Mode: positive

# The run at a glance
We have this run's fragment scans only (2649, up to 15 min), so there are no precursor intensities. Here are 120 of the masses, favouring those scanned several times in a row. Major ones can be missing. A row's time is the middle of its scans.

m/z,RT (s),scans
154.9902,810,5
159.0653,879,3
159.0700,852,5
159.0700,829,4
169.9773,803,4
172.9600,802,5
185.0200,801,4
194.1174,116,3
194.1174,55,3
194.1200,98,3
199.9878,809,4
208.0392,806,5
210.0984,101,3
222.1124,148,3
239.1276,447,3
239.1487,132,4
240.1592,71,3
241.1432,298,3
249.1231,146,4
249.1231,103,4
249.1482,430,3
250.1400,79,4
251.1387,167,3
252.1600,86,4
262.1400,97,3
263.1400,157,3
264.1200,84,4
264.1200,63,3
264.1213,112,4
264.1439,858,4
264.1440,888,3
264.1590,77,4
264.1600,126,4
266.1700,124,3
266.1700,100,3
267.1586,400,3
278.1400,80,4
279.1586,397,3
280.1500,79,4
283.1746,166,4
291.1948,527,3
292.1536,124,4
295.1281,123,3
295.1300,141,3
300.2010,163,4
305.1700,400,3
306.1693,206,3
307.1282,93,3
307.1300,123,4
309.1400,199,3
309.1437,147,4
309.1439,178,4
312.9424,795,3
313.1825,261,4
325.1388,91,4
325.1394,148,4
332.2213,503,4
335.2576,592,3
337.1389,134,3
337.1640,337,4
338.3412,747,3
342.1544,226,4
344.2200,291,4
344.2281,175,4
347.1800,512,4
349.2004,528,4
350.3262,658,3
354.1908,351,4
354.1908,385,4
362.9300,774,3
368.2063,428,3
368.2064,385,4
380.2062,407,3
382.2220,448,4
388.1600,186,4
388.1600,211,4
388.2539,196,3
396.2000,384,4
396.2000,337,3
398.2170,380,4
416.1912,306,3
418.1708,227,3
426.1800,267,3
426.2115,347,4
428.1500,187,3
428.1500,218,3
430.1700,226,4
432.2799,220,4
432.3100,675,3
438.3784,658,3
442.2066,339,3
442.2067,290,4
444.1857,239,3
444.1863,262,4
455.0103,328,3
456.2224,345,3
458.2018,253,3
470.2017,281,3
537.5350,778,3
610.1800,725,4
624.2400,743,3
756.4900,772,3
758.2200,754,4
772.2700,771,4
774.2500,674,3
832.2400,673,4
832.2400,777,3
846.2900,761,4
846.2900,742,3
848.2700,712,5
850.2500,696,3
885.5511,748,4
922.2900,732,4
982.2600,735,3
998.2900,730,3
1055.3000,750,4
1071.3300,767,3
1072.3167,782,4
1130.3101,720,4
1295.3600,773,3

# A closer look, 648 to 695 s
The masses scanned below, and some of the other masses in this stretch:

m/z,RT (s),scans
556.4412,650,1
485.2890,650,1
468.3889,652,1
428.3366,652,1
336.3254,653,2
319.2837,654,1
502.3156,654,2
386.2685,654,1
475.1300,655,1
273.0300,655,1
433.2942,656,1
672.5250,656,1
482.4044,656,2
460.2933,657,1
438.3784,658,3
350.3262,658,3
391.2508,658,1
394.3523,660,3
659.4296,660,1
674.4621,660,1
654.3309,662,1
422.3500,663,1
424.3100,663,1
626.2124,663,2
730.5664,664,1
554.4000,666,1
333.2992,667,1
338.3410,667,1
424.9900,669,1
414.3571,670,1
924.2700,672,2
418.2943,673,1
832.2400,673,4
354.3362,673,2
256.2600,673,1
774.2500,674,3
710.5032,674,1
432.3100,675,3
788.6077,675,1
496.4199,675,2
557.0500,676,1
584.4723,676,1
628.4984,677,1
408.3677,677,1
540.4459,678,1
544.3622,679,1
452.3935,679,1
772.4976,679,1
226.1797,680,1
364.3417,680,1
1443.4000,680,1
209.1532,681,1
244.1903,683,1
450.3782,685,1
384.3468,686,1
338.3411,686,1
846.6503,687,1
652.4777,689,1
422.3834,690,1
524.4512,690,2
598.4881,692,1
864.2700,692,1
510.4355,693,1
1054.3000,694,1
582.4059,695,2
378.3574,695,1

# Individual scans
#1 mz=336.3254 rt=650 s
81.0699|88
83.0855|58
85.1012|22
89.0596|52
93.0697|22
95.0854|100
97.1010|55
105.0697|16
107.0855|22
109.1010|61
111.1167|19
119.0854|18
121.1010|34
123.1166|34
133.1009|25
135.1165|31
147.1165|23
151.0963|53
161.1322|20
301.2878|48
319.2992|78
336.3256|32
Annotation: Ion C22H42NO+, likely [M+H]+ of C22H41NO; structure open.

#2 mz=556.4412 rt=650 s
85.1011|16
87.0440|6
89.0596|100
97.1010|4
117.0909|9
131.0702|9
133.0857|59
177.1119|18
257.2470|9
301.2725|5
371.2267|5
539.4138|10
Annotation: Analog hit: Polidocanol | CCCCCCCCCCCCOCCOCCOCCOCCOCCOCCOCCOCCOCCO | [M+NH4]+ | delta -44.0262 | -C2H4O. Likely C28H58O9, observed as [M+NH4]+. The formula is firmer than the structure.

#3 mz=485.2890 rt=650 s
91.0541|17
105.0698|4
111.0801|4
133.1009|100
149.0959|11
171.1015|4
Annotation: Fragments: 149.0959 C10H13O+, 105.0698 C8H9+, 91.0541 C7H7+. [M+H]+ of C29H40O6; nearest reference O1C(c2ccc(CCC)cc2)OC2C(CCC)OC(c3ccc(CCC)cc3)OC2C1C(O)CO, or a close isomer. Compound class: Benzenoids / Benzene and substituted derivatives.

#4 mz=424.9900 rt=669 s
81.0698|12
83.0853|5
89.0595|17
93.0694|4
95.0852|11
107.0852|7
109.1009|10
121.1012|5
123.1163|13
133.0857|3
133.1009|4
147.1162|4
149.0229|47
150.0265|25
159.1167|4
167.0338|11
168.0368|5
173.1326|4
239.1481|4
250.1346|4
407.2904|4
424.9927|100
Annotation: Low-mass fragments fit 123.1163 C9H15+, 109.1009 C8H13+, 95.0852 C7H11+, 89.0595 C4H9O2+, 81.0698 C6H9+. Possible markers: 89.0595 (polyethylene glycol unit). No confident formula. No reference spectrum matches.

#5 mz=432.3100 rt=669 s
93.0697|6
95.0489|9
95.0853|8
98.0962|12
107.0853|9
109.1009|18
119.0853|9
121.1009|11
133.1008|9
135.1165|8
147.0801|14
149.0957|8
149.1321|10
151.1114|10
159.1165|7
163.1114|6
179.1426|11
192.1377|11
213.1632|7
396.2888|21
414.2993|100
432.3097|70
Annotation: The ion is C26H42NO4+.

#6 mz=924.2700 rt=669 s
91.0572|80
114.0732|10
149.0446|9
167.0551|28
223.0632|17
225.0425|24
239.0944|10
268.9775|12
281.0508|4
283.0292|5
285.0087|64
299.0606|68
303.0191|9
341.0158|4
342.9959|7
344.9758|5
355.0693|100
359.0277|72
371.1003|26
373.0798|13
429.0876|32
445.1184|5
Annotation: Likely siloxane background ion.

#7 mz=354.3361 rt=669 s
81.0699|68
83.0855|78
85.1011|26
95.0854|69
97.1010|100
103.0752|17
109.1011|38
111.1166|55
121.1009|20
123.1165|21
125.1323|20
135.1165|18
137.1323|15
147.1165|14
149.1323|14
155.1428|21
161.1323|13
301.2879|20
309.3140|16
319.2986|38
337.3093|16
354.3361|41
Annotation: The ion is C22H44NO2+.

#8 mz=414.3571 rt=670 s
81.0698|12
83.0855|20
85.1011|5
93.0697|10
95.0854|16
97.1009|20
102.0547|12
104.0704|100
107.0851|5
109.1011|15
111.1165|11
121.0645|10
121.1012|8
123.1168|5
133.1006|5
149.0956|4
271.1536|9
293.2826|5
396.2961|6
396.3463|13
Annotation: The ion is C24H48NO4+.

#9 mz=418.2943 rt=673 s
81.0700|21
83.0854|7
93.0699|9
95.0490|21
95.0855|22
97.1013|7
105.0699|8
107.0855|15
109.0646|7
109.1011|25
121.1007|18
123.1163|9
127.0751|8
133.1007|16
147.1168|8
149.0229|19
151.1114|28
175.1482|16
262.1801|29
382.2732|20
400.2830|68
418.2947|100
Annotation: Assigned ions: 400.2830 C25H38NO3+, 262.1801 C16H24NO2+, 151.1114 C10H15O+, 109.1011 C8H13+. The ion is C25H40NO4+.

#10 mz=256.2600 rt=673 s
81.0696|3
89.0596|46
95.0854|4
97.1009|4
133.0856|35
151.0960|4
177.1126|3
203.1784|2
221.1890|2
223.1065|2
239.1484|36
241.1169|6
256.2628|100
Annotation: No confident formula. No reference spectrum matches.

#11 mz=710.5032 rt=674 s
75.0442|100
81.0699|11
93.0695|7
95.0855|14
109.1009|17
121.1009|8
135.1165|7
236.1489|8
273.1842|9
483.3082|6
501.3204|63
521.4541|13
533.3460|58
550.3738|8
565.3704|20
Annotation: Low-mass fragments fit 109.1009 C8H13+, 95.0855 C7H11+, 93.0695 C7H9+, 81.0699 C6H9+, 75.0442 C3H7O2+. No confident formula. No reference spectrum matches.

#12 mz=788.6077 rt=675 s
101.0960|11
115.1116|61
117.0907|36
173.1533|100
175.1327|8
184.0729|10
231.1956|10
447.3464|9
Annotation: Ion C40H86NO13+, likely [M+NH4]+ of C40H82O13; structure open. Class: Organooxygen compounds.
Candidates for C40H82O13 [M+NH4]+, with the chance of each: CCCCOCC(C)OCC(C)OCC(C)OCC(C)OCC(C)OCC(C)OCC(C)OCC(C)OCC(C)OCC(C)OCC(C)OCC(C)O: 0.49 | CCCCOC(C)COC(C)COC(C)COC(C)COC(C)COC(C)COC(C)COC(C)COC(C)COC(C)COC(C)COC(C)CO: 0.15 | not listed: 0.36

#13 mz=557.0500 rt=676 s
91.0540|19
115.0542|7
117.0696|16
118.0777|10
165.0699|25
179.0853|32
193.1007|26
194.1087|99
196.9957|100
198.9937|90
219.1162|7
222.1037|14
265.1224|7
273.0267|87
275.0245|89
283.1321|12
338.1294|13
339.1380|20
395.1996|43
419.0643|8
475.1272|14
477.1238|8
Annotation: Low-mass fragments fit 165.0699 C13H9+, 117.0696 C9H9+, 115.0542 C9H7+, 91.0540 C7H7+. Possible markers: 91.0540 (benzyl or tropylium). No confident formula. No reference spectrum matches.

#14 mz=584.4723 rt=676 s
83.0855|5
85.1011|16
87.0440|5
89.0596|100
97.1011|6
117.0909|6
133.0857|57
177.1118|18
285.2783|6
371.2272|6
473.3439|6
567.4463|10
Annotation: Precursor loses NH3 to 567.4463. Fragments: 177.1118 C8H17O4+, 89.0596 C4H9O2+. [M+NH4]+ of C30H62O9; a weak lead is CCCCCCCCCCCCCCOCCOCCOCCOCCOCCOCCOCCOCCO or something close to it. Class: Organooxygen compounds.

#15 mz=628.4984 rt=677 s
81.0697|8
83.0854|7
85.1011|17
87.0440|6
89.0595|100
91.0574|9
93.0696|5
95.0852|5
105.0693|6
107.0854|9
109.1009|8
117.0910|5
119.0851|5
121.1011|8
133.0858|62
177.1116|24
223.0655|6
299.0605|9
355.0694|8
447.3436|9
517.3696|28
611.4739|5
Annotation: [M+NH4]+ of C32H66O10; a weak lead is CCCCCCCCCCCCCCOCCOCCOCCOCCOCCOCCOCCOCCOCCO or something close to it. Class: Organooxygen compounds.

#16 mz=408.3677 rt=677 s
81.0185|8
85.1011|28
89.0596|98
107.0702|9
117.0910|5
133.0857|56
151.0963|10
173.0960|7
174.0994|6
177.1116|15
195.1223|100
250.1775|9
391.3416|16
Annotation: Precursor loses NH3 to 391.3416. [M+NH4]+ of C22H46O5; a weak lead is 2-[2-[2-(2-tetradecoxyethoxy)ethoxy]ethoxy]ethanol, CCCCCCCCCCCCCCOCCOCCOCCOCCO or something close to it. Class: Organooxygen compounds.

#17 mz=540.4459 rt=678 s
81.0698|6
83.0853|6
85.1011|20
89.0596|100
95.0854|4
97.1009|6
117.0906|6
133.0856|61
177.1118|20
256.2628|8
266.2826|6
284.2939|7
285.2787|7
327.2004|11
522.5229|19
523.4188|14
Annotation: Precursor loses NH3 to 523.4188. Fragment formulas: 523.4188 C28H59O8+, 85.1011 C6H13+. [M+NH4]+ of C28H58O8; a weak lead is CCCCCCCCCCCCCCOCCOCCOCCOCCOCCOCCOCCO or something close to it. Class: Organooxygen compounds.

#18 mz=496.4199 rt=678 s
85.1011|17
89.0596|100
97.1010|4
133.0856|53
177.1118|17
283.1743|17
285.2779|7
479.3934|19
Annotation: Precursor loses NH3 to 479.3934. [M+NH4]+ of C26H54O7; a weak lead is 3,6,9,12,15,18-Hexaoxadotriacontan-1-ol, CCCCCCCCCCCCCCOCCOCCOCCOCCOCCOCCO or something close to it. Class: Organooxygen compounds.

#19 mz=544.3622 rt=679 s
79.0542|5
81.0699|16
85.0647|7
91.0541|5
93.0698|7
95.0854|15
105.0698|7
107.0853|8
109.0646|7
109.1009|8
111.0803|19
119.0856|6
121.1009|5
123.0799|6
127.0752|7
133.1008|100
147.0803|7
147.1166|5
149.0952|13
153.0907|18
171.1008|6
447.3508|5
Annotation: Fragments: 153.0907 C9H13O2+, 111.0803 C7H11O+, 95.0854 C7H11+, 81.0699 C6H9+. Ion C32H50NO6+, likely [M+NH4]+ of C32H46O6; structure open.

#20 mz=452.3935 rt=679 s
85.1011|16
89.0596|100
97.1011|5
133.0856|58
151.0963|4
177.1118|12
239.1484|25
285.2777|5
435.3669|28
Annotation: Precursor loses NH3 to 435.3669. [M+NH4]+ of C24H50O6; a weak lead is CCCCCCCCCCCCCCOCCOCCOCCOCCOCCO or something close to it. Class: Organooxygen compounds.

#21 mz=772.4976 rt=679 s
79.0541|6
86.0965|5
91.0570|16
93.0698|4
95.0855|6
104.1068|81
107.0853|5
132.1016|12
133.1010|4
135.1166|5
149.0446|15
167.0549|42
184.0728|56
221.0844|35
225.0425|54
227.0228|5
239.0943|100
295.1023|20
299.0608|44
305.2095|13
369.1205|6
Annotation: Low-mass fragments fit 149.0446 C5H9O5+, 132.1016 C6H14NO2+, 104.1068 C5H14NO+, 95.0855 C7H11+, 79.0541 C6H7+. Possible markers: 104.1068 (choline). No confident formula. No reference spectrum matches.

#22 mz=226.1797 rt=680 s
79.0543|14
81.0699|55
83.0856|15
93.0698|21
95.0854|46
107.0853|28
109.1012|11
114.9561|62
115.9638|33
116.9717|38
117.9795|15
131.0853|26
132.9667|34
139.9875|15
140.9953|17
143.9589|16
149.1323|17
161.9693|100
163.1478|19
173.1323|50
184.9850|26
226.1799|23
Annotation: Fragment formulas: 173.1323 C13H17+, 131.0853 C10H11+, 107.0853 C8H11+, 95.0854 C7H11+, 93.0698 C7H9+, 81.0699 C6H9+. Best ion formula, uncertain: C13H24NO2+. Much of the strong signal is not assigned to this ion.

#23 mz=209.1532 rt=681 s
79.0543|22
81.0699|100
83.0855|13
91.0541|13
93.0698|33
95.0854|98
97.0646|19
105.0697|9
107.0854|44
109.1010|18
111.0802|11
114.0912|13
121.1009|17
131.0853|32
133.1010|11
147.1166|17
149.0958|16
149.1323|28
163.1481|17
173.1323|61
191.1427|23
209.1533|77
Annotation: The ion is C13H21O2+.

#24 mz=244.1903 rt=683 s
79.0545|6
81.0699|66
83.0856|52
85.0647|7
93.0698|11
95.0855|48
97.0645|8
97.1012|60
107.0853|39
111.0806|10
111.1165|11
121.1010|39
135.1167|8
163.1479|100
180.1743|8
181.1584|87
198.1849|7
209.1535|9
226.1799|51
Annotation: Fragments: 181.1584 C12H21O+, 163.1479 C12H19+, 81.0699 C6H9+. The ion is C13H26NO3+. Class: Fatty Acyls.

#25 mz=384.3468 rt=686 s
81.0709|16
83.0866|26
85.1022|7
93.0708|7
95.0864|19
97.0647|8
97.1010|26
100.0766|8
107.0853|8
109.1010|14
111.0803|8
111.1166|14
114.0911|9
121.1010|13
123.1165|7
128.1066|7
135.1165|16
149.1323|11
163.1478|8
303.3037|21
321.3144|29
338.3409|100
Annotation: Peaks explained: 338.3409 C22H44NO+, 321.3144 C22H41O+, 303.3037 C22H39+, 135.1165 C10H15+, 111.1166 C8H15+, 97.1010 C7H13+. Ion C23H46NO3+, likely [M+H]+ of C23H45NO3; structure open.
Candidates for C23H45NO3 [M+H]+, with the chance of each: 23-amino-23-oxotricosanoic acid, NC(=O)CCCCCCCCCCCCCCCCCCCCCC(=O)O: 0.14 | not listed: 0.86

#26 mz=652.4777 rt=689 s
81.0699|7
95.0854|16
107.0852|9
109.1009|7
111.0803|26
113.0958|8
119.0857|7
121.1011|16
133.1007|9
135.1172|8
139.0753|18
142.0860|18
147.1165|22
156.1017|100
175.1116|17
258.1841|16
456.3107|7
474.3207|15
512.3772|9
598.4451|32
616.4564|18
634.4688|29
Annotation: The ion is C37H66NO8+.

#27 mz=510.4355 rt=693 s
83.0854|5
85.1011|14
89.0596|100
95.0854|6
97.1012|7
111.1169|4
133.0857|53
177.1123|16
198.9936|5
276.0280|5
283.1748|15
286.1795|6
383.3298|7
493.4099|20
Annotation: Fragment formulas: 493.4099 C27H57O7+, 283.1748 C12H27O7+, 97.1012 C7H13+, 85.1011 C6H13+. Ion C27H60NO7+, likely [M+NH4]+ of C27H56O7; structure open. Class: Organooxygen compounds.
Candidates for C27H56O7 [M+NH4]+, with the chance of each: CCCCCCCCCCCCCCCOCCOCCOCCOCCOCCOCCO: 0.50 | not listed: 0.50

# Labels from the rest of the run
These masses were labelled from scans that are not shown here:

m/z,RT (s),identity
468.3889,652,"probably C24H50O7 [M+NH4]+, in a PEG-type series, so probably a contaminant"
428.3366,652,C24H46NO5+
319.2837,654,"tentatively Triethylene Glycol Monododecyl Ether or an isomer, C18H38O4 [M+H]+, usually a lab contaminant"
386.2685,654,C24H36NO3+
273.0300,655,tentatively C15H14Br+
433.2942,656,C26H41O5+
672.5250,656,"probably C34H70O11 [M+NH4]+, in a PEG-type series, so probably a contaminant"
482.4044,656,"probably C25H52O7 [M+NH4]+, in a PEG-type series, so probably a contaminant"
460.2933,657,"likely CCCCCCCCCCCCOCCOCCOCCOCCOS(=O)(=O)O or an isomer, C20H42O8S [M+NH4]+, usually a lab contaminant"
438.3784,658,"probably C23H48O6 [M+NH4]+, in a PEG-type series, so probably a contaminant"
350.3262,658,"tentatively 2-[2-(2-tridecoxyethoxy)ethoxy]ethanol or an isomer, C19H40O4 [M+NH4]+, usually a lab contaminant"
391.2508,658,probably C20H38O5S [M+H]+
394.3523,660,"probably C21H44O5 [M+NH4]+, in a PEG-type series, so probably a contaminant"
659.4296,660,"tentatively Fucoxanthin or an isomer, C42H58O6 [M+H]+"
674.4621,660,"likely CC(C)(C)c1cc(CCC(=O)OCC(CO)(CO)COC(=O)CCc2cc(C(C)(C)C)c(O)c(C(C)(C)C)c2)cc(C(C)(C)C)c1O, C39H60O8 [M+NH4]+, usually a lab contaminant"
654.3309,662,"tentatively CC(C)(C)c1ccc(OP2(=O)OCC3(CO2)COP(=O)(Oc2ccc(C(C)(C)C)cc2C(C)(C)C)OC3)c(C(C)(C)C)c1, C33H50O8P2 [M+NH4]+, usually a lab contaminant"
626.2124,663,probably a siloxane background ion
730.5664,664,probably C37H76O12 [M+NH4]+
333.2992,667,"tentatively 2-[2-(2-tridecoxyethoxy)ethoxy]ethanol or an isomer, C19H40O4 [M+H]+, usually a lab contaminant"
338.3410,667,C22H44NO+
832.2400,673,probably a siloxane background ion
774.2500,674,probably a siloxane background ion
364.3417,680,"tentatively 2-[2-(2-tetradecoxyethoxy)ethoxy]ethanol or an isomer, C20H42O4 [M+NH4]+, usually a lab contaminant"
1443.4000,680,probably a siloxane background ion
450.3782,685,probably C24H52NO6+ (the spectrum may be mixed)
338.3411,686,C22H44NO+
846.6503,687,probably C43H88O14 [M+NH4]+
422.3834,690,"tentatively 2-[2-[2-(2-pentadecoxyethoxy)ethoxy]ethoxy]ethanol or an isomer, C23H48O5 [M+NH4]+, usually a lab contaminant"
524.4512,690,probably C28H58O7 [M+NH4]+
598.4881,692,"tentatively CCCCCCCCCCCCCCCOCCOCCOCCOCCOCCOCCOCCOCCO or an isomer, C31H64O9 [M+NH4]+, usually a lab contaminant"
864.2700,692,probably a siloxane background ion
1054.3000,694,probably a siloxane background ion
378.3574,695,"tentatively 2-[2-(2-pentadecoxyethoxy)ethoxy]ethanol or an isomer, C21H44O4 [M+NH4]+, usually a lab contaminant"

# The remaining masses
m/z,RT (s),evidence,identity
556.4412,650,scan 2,"probably C28H58O9 [M+NH4]+, in a PEG-type series, so probably a contaminant"
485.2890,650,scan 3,"tentatively CCCc1ccc(C2OC(C(O)CO)C3OC(c4ccc(CCC)cc4)OC(CCC)C3O2)cc1 or an isomer, C29H40O6 [M+H]+"
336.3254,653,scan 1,probably C22H41NO [M+H]+
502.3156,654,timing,probably [M+NH4]+ of the molecule that gives 485.2890 (C29H40O6)
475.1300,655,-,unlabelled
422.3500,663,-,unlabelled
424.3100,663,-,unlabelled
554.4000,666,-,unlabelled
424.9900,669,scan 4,unlabelled
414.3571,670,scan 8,C24H48NO4+
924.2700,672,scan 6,probably a siloxane background ion
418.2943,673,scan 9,C25H40NO4+
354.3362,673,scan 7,C22H44NO2+
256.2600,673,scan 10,unlabelled
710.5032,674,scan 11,unlabelled
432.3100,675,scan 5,C26H42NO4+
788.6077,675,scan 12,probably C40H82O13 [M+NH4]+
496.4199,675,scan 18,"tentatively 3,6,9,12,15,18-Hexaoxadotriacontan-1-ol or an isomer, C26H54O7 [M+NH4]+, usually a lab contaminant"
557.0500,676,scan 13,unlabelled
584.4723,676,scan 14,"tentatively CCCCCCCCCCCCCCOCCOCCOCCOCCOCCOCCOCCOCCO or an isomer, C30H62O9 [M+NH4]+, usually a lab contaminant"
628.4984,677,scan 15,"tentatively CCCCCCCCCCCCCCOCCOCCOCCOCCOCCOCCOCCOCCOCCO or an isomer, C32H66O10 [M+NH4]+, usually a lab contaminant"
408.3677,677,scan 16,"tentatively 2-[2-[2-(2-tetradecoxyethoxy)ethoxy]ethoxy]ethanol or an isomer, C22H46O5 [M+NH4]+, usually a lab contaminant"
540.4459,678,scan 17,"tentatively CCCCCCCCCCCCCCOCCOCCOCCOCCOCCOCCOCCO or an isomer, C28H58O8 [M+NH4]+, usually a lab contaminant"
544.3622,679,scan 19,probably C32H46O6 [M+NH4]+
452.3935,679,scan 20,"tentatively CCCCCCCCCCCCCCOCCOCCOCCOCCOCCO or an isomer, C24H50O6 [M+NH4]+, usually a lab contaminant"
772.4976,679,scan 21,unlabelled
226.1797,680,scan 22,tentatively C13H24NO2+ (the spectrum may be mixed)
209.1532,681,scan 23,C13H21O2+
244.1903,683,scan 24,C13H26NO3+
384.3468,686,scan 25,probably C23H45NO3 [M+H]+
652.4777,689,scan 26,C37H66NO8+
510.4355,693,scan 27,probably C27H56O7 [M+NH4]+
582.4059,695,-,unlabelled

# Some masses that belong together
- At 650 s, 2 masses probably come from one molecule, tentatively CCCc1ccc(C2OC(C(O)CO)C3OC(c4ccc(CCC)cc4)OC(CCC)C3O2)cc1 or an isomer (C29H40O6): 485.2890 [M+H]+ and 502.3156 [M+NH4]+.